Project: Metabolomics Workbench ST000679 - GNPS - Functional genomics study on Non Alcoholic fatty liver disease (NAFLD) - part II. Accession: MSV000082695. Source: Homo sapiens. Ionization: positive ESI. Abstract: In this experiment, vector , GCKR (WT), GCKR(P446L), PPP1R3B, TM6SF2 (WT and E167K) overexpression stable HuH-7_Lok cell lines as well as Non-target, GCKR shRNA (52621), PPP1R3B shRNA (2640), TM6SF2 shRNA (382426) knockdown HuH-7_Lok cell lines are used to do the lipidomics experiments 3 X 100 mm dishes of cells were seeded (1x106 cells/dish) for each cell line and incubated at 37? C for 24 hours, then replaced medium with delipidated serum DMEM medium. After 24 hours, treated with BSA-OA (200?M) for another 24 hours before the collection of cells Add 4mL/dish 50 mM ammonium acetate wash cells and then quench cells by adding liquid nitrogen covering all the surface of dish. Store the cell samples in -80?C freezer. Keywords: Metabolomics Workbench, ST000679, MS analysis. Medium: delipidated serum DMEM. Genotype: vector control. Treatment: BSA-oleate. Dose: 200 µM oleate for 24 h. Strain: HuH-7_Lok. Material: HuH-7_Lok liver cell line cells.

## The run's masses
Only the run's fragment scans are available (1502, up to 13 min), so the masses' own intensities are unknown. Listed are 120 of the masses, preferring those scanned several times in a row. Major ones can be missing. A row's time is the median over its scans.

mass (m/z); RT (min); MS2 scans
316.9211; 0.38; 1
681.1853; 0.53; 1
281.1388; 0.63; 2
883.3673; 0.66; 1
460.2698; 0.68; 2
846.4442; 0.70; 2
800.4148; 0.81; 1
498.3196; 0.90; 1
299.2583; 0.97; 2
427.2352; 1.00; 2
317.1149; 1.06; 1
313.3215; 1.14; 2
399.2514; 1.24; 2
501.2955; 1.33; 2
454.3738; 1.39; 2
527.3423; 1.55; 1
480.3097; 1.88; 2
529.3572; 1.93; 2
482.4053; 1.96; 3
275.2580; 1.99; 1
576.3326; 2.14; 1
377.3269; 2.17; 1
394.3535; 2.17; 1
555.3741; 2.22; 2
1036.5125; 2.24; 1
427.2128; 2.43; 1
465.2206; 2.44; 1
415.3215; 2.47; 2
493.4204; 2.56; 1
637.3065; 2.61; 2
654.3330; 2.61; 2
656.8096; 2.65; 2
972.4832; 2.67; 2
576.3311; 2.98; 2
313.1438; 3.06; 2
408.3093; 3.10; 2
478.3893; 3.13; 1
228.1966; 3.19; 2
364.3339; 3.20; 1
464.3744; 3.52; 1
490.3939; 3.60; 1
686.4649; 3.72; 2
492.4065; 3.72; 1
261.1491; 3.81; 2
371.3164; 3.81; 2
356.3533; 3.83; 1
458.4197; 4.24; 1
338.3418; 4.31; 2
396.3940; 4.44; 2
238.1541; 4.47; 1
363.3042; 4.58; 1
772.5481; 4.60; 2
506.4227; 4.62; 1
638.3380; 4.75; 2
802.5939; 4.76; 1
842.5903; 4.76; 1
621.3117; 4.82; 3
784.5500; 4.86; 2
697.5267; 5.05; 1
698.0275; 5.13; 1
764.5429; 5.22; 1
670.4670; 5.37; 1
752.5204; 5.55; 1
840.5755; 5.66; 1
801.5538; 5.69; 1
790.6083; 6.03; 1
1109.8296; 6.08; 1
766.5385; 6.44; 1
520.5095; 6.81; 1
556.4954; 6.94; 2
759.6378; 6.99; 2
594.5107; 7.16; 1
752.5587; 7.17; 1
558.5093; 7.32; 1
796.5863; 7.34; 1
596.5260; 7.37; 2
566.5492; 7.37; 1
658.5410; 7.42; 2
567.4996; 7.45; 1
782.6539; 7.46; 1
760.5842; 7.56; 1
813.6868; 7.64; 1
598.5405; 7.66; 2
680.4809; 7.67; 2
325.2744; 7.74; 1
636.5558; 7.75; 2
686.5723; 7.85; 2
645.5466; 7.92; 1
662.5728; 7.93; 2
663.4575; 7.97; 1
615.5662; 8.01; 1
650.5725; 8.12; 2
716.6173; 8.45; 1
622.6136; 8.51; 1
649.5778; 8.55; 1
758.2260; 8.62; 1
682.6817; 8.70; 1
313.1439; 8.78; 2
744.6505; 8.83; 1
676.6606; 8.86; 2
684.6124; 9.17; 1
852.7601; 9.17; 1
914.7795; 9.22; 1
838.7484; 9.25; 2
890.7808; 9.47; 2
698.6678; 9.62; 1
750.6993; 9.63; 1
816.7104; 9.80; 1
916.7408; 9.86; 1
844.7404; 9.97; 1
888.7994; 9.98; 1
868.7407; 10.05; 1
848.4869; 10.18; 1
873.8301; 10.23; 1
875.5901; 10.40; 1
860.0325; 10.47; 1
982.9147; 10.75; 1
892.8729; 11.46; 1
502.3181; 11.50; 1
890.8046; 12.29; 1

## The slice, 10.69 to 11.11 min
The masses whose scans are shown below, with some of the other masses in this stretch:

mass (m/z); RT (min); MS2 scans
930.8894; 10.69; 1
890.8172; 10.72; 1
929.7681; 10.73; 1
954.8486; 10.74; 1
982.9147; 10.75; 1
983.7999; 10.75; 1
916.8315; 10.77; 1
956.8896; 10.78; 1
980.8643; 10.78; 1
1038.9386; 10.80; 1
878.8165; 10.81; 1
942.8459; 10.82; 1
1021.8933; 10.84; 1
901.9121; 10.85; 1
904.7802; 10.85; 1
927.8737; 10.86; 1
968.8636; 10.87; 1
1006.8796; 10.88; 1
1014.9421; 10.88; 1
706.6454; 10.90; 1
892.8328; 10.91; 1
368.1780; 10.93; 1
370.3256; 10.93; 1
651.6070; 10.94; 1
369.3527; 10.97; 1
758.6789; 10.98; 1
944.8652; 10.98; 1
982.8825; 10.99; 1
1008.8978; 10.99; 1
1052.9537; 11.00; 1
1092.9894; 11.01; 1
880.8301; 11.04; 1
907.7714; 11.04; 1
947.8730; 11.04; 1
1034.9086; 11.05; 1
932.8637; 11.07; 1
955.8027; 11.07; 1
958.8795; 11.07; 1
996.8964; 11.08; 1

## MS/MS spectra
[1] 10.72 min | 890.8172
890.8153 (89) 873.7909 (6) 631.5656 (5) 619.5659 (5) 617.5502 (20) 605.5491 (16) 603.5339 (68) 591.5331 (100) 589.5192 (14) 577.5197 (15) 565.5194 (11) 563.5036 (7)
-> Level 3: TG 53:2 | C56H104O6 | [M+NH4]+. Sum composition; the individual chains are not resolved.
Annotated peaks:
890.8153: precursor
873.7909: C56H105O6+ (NH3 lost)
631.5656: C41H75O4+
619.5659: C40H75O4+
617.5502: C40H73O4+
605.5491: C39H73O4+
603.5339: C39H71O4+
591.5331: C38H71O4+
589.5192: C38H69O4+
577.5197: C37H69O4+
565.5194: C36H69O4+
563.5036: C36H67O4+

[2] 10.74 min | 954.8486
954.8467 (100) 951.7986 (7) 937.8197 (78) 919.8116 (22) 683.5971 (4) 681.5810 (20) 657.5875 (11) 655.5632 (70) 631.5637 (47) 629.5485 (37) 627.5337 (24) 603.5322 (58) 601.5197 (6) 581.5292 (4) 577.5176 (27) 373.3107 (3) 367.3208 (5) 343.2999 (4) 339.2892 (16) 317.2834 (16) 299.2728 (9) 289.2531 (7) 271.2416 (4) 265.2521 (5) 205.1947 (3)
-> Level 3: TG 58:5 | C61H108O6 | [M+NH4]+. Sum composition; the individual chains are not resolved.
Annotated peaks:
954.8467: precursor
937.8197: C61H109O6+ (NH3 lost)
919.8116: C61H107O5+ (H2O + NH3 lost)
683.5971: C45H79O4+
681.5810: C45H77O4+
655.5632: C43H75O4+
631.5637: C41H75O4+
629.5485: C41H73O4+
627.5337: C41H71O4+
603.5322: C39H71O4+
601.5197: C39H69O4+
581.5292: C40H69O2+
577.5176: C37H69O4+
373.3107: C25H41O2+
367.3208: C23H43O3+
343.2999: C24H39O+
339.2892: C21H39O3+
317.2834: C22H37O+
299.2728: C22H35+
289.2531: C20H33O+
271.2416: C20H31+
265.2521: C18H33O+
205.1947: C15H25+

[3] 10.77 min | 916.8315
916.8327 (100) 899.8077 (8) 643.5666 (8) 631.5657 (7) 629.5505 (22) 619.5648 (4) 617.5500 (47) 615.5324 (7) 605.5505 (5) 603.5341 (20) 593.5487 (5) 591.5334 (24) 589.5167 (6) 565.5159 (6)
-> triacylglycerol; TG 55:3; C58H106O6; [M+NH4]+. Only the total of carbons and double bonds is known.
Annotated peaks:
916.8327: precursor
899.8077: C58H107O6+ (NH3 lost)
643.5666: C42H75O4+
631.5657: C41H75O4+
629.5505: C41H73O4+
619.5648: C40H75O4+
617.5500: C40H73O4+
615.5324: C40H71O4+
605.5505: C39H73O4+
603.5341: C39H71O4+
593.5487: C38H73O4+
591.5334: C38H71O4+
589.5167: C38H69O4+
565.5159: C36H69O4+

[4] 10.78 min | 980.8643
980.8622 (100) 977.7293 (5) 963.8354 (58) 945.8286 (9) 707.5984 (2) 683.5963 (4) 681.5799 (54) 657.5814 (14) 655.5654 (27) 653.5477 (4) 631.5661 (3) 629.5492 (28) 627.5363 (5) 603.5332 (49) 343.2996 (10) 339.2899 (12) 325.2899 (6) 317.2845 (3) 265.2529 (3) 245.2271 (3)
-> [M+NH4]+ of TG 60:6, C63H110O6 (rule-based lipid annotation). Sum composition; the individual chains are not resolved.
Annotated peaks:
980.8622: precursor
963.8354: C63H111O6+ (NH3 lost)
945.8286: C63H109O5+ (H2O + NH3 lost)
707.5984: C47H79O4+
683.5963: C45H79O4+
681.5799: C45H77O4+
657.5814: C43H77O4+
655.5654: C43H75O4+
653.5477: C43H73O4+
631.5661: C41H75O4+
629.5492: C41H73O4+
627.5363: C41H71O4+
603.5332: C39H71O4+
343.2996: C24H39O+
339.2899: C21H39O3+
325.2899: C24H37+
317.2845: C22H37O+
265.2529: C18H33O+
245.2271: C18H29+

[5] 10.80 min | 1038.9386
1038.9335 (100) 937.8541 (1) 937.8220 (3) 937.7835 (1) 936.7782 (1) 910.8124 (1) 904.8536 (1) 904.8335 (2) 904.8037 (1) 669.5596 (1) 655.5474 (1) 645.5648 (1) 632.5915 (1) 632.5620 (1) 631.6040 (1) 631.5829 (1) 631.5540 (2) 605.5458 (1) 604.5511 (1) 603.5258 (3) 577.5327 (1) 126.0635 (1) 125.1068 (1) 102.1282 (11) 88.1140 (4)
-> Small ions: 125.1068 C7H13N2+, 102.1282 C6H16N+.

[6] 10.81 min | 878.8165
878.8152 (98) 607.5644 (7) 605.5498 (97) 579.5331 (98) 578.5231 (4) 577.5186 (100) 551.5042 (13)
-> Level 3: TG 52:1 | C55H104O6 | [M+NH4]+.
Annotated peaks:
878.8152: precursor
607.5644: C39H75O4+
605.5498: C39H73O4+
579.5331: C37H71O4+
577.5186: C37H69O4+
551.5042: C35H67O4+

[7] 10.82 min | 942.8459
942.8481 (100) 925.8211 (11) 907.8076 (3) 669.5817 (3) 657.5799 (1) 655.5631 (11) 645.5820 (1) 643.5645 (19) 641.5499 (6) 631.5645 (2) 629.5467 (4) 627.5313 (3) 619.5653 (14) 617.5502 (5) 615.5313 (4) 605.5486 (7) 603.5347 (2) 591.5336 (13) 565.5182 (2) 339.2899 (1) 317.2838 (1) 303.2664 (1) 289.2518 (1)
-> Lipid: TG 57:4 (C60H108O6, [M+NH4]+).
Annotated peaks:
942.8481: precursor
925.8211: C60H109O6+ (NH3 lost)
907.8076: C60H107O5+ (H2O + NH3 lost)
669.5817: C44H77O4+
657.5799: C43H77O4+
655.5631: C43H75O4+
645.5820: C42H77O4+
643.5645: C42H75O4+
641.5499: C42H73O4+
631.5645: C41H75O4+
629.5467: C41H73O4+
627.5313: C41H71O4+
619.5653: C40H75O4+
617.5502: C40H73O4+
615.5313: C40H71O4+
605.5486: C39H73O4+
603.5347: C39H71O4+
591.5336: C38H71O4+
565.5182: C36H69O4+
339.2899: C21H39O3+
317.2838: C22H37O+
303.2664: C21H35O+
289.2518: C20H33O+

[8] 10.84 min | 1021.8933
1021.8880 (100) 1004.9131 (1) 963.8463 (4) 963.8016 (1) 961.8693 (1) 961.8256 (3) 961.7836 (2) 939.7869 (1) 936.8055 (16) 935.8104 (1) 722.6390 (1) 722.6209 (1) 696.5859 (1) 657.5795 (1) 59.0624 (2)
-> Composition C65H117N2O6+; not identified further. This ion alone may not settle the call.
Annotated peaks:
1021.8880: precursor
963.8463: C62H111N2O5+ (C3H6O lost)
961.8693: C63H113N2O4+ (C2H4O2 lost)
961.8256: C63H109O6+ (C2H8N2 lost)
936.8055: C60H106NO6+ (C5H11N lost)
935.8104: C61H107O6+ (C4H10N2 lost)

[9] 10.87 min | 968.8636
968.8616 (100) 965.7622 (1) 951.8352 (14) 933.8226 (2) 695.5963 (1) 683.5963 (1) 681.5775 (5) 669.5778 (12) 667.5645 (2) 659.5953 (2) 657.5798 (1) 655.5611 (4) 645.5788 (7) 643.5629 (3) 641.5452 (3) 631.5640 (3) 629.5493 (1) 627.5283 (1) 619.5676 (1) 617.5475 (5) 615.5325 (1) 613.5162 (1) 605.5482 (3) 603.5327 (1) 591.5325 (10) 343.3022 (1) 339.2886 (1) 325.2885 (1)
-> [M+NH4]+ of TG 59:5, C62H110O6 (rule-based lipid annotation). Only the total of carbons and double bonds is known.
Annotated peaks:
968.8616: precursor
951.8352: C62H111O6+ (NH3 lost)
933.8226: C62H109O5+ (H2O + NH3 lost)
695.5963: C46H79O4+
683.5963: C45H79O4+
681.5775: C45H77O4+
669.5778: C44H77O4+
667.5645: C44H75O4+
659.5953: C43H79O4+
657.5798: C43H77O4+
655.5611: C43H75O4+
645.5788: C42H77O4+
643.5629: C42H75O4+
631.5640: C41H75O4+
629.5493: C41H73O4+
619.5676: C40H75O4+
617.5475: C40H73O4+
615.5325: C40H71O4+
613.5162: C40H69O4+
605.5482: C39H73O4+
603.5327: C39H71O4+
591.5325: C38H71O4+
339.2886: C21H39O3+
325.2885: C24H37+

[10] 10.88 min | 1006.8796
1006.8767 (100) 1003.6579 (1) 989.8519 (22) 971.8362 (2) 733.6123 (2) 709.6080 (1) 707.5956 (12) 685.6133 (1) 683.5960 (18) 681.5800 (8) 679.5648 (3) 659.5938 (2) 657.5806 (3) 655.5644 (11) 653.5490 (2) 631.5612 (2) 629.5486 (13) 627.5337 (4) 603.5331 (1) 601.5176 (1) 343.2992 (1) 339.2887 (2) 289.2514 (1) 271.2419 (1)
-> Lipid: TG 62:7 (C65H112O6, [M+NH4]+).
Annotated peaks:
1006.8767: precursor
989.8519: C65H113O6+ (NH3 lost)
971.8362: C65H111O5+ (H2O + NH3 lost)
733.6123: C49H81O4+
709.6080: C47H81O4+
707.5956: C47H79O4+
685.6133: C45H81O4+
683.5960: C45H79O4+
681.5800: C45H77O4+
679.5648: C45H75O4+
659.5938: C43H79O4+
657.5806: C43H77O4+
655.5644: C43H75O4+
653.5490: C43H73O4+
629.5486: C41H73O4+
627.5337: C41H71O4+
603.5331: C39H71O4+
601.5176: C39H69O4+
343.2992: C24H39O+
339.2887: C21H39O3+
289.2514: C20H33O+
271.2419: C20H31+

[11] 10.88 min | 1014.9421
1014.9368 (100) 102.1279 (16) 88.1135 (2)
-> Best ion formula, uncertain: C65H124NO6+.

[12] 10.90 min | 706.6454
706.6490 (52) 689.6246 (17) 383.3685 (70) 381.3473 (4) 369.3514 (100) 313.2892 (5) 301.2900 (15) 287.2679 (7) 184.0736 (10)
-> A weak lead: CE 21:3, C48H80O2, [M+NH4]+.
Annotated peaks:
706.6490: precursor
689.6246: C48H81O2+ (NH3 lost)
383.3685: C28H47+
369.3514: C27H45+
313.2892: C23H37+
301.2900: C22H37+

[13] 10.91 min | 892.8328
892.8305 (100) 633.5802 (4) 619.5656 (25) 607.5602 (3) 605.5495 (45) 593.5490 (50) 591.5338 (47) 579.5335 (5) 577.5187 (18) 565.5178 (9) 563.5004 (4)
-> Lipid: TG 53:1 (C56H106O6, [M+NH4]+).
Annotated peaks:
892.8305: precursor
633.5802: C41H77O4+
619.5656: C40H75O4+
605.5495: C39H73O4+
593.5490: C38H73O4+
591.5338: C38H71O4+
579.5335: C37H71O4+
577.5187: C37H69O4+
565.5178: C36H69O4+
563.5004: C36H67O4+

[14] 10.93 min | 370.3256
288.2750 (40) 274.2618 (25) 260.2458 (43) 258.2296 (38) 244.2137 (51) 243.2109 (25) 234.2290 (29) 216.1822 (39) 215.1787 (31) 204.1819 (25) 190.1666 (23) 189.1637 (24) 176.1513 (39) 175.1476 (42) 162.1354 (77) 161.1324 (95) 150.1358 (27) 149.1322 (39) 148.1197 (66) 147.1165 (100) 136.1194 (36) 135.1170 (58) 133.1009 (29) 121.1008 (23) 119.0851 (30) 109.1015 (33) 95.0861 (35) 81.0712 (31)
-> Small ions: 161.1324 C12H17+, 149.1322 C11H17+, 147.1165 C11H15+, 135.1170 C10H15+, 133.1009 C10H13+, 121.1008 C9H13+, 119.0851 C9H11+, 109.1015 C8H13+, 95.0861 C7H11+.

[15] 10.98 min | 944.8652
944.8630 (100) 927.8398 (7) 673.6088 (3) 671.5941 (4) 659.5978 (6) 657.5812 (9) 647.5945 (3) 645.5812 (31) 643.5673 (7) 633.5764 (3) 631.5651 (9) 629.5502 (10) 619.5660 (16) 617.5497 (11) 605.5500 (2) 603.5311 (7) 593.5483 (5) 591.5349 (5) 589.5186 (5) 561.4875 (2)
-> triacylglycerol; TG 57:3; C60H110O6; [M+NH4]+. Sum composition; the individual chains are not resolved.
Annotated peaks:
944.8630: precursor
927.8398: C60H111O6+ (NH3 lost)
673.6088: C44H81O4+
671.5941: C44H79O4+
659.5978: C43H79O4+
657.5812: C43H77O4+
647.5945: C42H79O4+
645.5812: C42H77O4+
643.5673: C42H75O4+
631.5651: C41H75O4+
629.5502: C41H73O4+
619.5660: C40H75O4+
617.5497: C40H73O4+
605.5500: C39H73O4+
603.5311: C39H71O4+
593.5483: C38H73O4+
591.5349: C38H71O4+
589.5186: C38H69O4+
561.4875: C36H65O4+

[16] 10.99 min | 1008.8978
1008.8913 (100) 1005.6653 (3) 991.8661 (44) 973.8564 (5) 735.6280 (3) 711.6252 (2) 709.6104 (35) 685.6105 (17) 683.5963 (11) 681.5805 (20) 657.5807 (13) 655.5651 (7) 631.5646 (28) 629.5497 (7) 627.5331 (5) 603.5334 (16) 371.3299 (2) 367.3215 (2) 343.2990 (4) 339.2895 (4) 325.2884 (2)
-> [M+NH4]+ of TG 62:6, C65H114O6 (rule-based lipid annotation). Sum composition; the individual chains are not resolved.
Annotated peaks:
1008.8913: precursor
991.8661: C65H115O6+ (NH3 lost)
973.8564: C65H113O5+ (H2O + NH3 lost)
735.6280: C49H83O4+
711.6252: C47H83O4+
709.6104: C47H81O4+
685.6105: C45H81O4+
683.5963: C45H79O4+
681.5805: C45H77O4+
657.5807: C43H77O4+
655.5651: C43H75O4+
631.5646: C41H75O4+
629.5497: C41H73O4+
627.5331: C41H71O4+
603.5334: C39H71O4+
371.3299: C26H43O+
367.3215: C23H43O3+
343.2990: C24H39O+
339.2895: C21H39O3+
325.2884: C24H37+

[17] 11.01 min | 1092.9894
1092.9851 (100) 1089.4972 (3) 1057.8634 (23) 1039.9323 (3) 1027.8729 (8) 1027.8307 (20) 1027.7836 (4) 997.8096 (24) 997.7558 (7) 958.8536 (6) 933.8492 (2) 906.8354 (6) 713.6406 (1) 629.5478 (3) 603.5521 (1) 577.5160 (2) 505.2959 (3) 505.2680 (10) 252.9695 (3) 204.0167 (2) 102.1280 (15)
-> Best ion formula, uncertain: C71H130NO6+.

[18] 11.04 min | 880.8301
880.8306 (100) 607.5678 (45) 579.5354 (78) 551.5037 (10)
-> [M+NH4]+ of TG 52:0, C55H106O6 (rule-based lipid annotation). Sum composition; the individual chains are not resolved.
Annotated peaks:
880.8306: precursor
607.5678: C39H75O4+
579.5354: C37H71O4+
551.5037: C35H67O4+

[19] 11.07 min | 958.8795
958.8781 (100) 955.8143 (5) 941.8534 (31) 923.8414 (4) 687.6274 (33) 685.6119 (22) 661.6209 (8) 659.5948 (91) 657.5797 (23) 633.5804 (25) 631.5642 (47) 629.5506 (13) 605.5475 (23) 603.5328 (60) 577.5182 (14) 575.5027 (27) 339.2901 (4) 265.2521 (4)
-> [M+NH4]+ of TG 58:3, C61H112O6 (rule-based lipid annotation). Only the total of carbons and double bonds is known.
Annotated peaks:
958.8781: precursor
941.8534: C61H113O6+ (NH3 lost)
923.8414: C61H111O5+ (H2O + NH3 lost)
687.6274: C45H83O4+
685.6119: C45H81O4+
659.5948: C43H79O4+
657.5797: C43H77O4+
633.5804: C41H77O4+
631.5642: C41H75O4+
629.5506: C41H73O4+
605.5475: C39H73O4+
603.5328: C39H71O4+
577.5182: C37H69O4+
575.5027: C37H67O4+
339.2901: C21H39O3+
265.2521: C18H33O+

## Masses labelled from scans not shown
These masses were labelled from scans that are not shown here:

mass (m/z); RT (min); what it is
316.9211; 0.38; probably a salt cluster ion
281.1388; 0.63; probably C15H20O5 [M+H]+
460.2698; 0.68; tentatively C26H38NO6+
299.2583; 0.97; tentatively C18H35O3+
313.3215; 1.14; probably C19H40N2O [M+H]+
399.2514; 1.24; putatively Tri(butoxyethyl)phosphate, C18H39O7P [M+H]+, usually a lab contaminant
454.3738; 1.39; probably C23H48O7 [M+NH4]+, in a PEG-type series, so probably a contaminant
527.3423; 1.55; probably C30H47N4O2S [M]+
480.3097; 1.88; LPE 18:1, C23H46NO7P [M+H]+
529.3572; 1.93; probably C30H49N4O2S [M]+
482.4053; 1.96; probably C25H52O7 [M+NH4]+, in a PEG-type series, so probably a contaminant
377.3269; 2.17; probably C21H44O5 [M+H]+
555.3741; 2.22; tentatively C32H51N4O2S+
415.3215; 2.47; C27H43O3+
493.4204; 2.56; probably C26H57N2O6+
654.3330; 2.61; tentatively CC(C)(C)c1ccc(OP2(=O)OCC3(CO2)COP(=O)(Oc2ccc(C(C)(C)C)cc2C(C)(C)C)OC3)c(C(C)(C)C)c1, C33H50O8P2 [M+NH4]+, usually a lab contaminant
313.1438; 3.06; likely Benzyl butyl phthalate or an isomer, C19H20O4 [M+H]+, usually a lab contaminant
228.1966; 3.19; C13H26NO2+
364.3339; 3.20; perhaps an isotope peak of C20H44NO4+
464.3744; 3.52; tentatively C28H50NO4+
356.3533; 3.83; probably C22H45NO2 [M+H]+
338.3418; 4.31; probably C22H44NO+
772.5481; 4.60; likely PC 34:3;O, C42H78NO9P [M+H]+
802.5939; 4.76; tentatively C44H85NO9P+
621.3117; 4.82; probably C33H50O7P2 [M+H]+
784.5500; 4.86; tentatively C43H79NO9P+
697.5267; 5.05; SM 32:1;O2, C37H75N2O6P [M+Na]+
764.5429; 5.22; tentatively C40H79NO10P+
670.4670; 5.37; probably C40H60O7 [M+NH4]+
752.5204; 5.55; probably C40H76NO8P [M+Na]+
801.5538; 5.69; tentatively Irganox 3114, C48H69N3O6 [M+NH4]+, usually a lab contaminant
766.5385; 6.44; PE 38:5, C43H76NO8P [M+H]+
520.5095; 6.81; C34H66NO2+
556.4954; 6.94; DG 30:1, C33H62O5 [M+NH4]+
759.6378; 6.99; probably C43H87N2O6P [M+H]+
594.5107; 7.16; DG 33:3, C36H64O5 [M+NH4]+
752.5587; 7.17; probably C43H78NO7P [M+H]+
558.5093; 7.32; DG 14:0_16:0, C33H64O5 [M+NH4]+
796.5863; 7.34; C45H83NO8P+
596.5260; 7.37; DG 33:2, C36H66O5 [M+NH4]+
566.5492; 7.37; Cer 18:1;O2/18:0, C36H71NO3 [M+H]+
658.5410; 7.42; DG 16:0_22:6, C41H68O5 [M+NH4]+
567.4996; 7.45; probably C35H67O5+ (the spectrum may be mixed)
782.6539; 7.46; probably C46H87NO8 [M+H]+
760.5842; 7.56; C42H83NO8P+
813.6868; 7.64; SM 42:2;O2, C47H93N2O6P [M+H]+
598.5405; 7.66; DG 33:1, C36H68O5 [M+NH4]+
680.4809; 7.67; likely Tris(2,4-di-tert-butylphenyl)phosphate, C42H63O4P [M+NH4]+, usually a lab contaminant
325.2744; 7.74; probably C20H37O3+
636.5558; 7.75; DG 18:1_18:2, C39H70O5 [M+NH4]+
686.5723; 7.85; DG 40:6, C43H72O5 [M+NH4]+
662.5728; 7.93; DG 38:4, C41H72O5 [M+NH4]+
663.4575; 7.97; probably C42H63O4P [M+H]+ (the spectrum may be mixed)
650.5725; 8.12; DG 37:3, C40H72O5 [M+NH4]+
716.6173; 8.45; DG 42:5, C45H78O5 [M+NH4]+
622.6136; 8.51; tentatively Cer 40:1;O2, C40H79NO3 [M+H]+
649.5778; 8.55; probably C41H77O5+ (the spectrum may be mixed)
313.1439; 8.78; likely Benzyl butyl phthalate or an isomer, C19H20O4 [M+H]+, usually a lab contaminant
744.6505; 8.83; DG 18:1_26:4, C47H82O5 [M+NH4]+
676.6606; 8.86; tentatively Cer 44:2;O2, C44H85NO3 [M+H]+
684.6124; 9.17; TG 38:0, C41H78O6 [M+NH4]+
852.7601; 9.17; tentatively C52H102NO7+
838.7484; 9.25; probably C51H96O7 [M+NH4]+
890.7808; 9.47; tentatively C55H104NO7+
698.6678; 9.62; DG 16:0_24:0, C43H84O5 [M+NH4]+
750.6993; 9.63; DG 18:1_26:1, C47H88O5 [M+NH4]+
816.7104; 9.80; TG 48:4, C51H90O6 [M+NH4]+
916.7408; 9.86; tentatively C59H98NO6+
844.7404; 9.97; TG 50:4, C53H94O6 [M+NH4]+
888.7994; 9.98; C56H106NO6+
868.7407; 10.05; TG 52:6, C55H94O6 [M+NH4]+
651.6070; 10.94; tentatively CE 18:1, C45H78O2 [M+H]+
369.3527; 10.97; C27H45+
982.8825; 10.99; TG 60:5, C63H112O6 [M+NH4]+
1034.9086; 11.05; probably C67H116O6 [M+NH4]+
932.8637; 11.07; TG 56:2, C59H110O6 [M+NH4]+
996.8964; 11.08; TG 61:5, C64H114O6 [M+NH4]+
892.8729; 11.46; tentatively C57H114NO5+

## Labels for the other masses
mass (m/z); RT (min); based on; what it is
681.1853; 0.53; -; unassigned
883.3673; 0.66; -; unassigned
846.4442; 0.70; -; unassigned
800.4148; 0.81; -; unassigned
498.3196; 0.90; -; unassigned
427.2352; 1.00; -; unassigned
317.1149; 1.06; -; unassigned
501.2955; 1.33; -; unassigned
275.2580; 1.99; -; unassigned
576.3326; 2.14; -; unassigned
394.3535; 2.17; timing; probably [M+NH4]+ of the molecule that gives 377.3269 (C21H44O5)
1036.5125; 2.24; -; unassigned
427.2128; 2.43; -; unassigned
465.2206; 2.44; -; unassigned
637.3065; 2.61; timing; probably [M+H]+ of the molecule that gives 654.3330 (C33H50O8P2), usually a lab contaminant
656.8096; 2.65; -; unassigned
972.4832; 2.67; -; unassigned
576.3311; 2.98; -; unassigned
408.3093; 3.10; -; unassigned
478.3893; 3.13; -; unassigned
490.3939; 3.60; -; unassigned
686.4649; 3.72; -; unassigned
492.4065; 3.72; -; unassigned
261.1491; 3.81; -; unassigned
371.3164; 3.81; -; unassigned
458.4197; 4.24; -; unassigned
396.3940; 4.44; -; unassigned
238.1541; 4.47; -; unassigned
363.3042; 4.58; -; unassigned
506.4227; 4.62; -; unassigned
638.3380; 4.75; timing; probably [M+NH4]+ of the molecule that gives 621.3117 (C33H50O7P2)
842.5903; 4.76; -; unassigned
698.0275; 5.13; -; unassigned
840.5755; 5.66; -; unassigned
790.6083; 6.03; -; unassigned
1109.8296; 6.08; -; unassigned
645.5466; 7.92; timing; probably [M+H]+ of the molecule that gives 662.5728 (DG 38:4)
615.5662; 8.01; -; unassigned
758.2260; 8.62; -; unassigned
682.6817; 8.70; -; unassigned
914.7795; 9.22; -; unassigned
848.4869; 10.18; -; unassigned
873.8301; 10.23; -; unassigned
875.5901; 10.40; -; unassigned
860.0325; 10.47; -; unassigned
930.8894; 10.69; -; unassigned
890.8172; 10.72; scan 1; TG 53:2, C56H104O6 [M+NH4]+
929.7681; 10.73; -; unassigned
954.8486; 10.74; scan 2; TG 58:5, C61H108O6 [M+NH4]+
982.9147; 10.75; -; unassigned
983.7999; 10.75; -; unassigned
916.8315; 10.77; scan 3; TG 55:3, C58H106O6 [M+NH4]+
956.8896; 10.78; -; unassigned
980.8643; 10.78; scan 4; TG 60:6, C63H110O6 [M+NH4]+
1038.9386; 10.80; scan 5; unassigned
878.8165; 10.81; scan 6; TG 52:1, C55H104O6 [M+NH4]+
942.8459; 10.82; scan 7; TG 57:4, C60H108O6 [M+NH4]+
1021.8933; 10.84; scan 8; probably C65H117N2O6+
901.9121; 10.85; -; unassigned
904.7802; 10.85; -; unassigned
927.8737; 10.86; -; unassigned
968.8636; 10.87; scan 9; TG 59:5, C62H110O6 [M+NH4]+
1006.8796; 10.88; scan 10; TG 62:7, C65H112O6 [M+NH4]+
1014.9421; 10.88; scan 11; tentatively C65H124NO6+
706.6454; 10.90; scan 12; tentatively CE 21:3, C48H80O2 [M+NH4]+
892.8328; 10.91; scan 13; TG 53:1, C56H106O6 [M+NH4]+
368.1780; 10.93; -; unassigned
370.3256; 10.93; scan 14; unassigned
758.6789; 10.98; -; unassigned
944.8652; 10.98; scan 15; TG 57:3, C60H110O6 [M+NH4]+
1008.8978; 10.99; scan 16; TG 62:6, C65H114O6 [M+NH4]+
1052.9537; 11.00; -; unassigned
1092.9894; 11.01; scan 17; tentatively C71H130NO6+
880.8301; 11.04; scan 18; TG 52:0, C55H106O6 [M+NH4]+
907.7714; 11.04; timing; probably [M+2Na-H]+ of the molecule that gives 880.8301 (TG 52:0)
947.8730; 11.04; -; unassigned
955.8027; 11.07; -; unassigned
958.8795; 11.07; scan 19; TG 58:3, C61H112O6 [M+NH4]+
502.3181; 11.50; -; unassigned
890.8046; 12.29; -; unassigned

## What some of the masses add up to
- At 2.17 min, 2 masses probably come from one molecule, C21H44O5: 377.3269 [M+H]+ and 394.3535 [M+NH4]+.
- At 2.61 min, 2 masses probably come from one molecule, tentatively CC(C)(C)c1ccc(OP2(=O)OCC3(CO2)COP(=O)(Oc2ccc(C(C)(C)C)cc2C(C)(C)C)OC3)c(C(C)(C)C)c1 (C33H50O8P2), usually a lab contaminant: 654.3330 [M+NH4]+ and 637.3065 [M+H]+.
- At 4.82 min, 2 masses probably come from one molecule, C33H50O7P2: 621.3117 [M+H]+ and 638.3380 [M+NH4]+.
- At 7.93 min, 2 masses probably come from one molecule, DG 38:4 (C41H72O5): 662.5728 [M+NH4]+ and 645.5466 [M+H]+.
- At 11.04 min, 2 masses probably come from one molecule, TG 52:0 (C55H106O6): 880.8301 [M+NH4]+ and 907.7714 [M+2Na-H]+.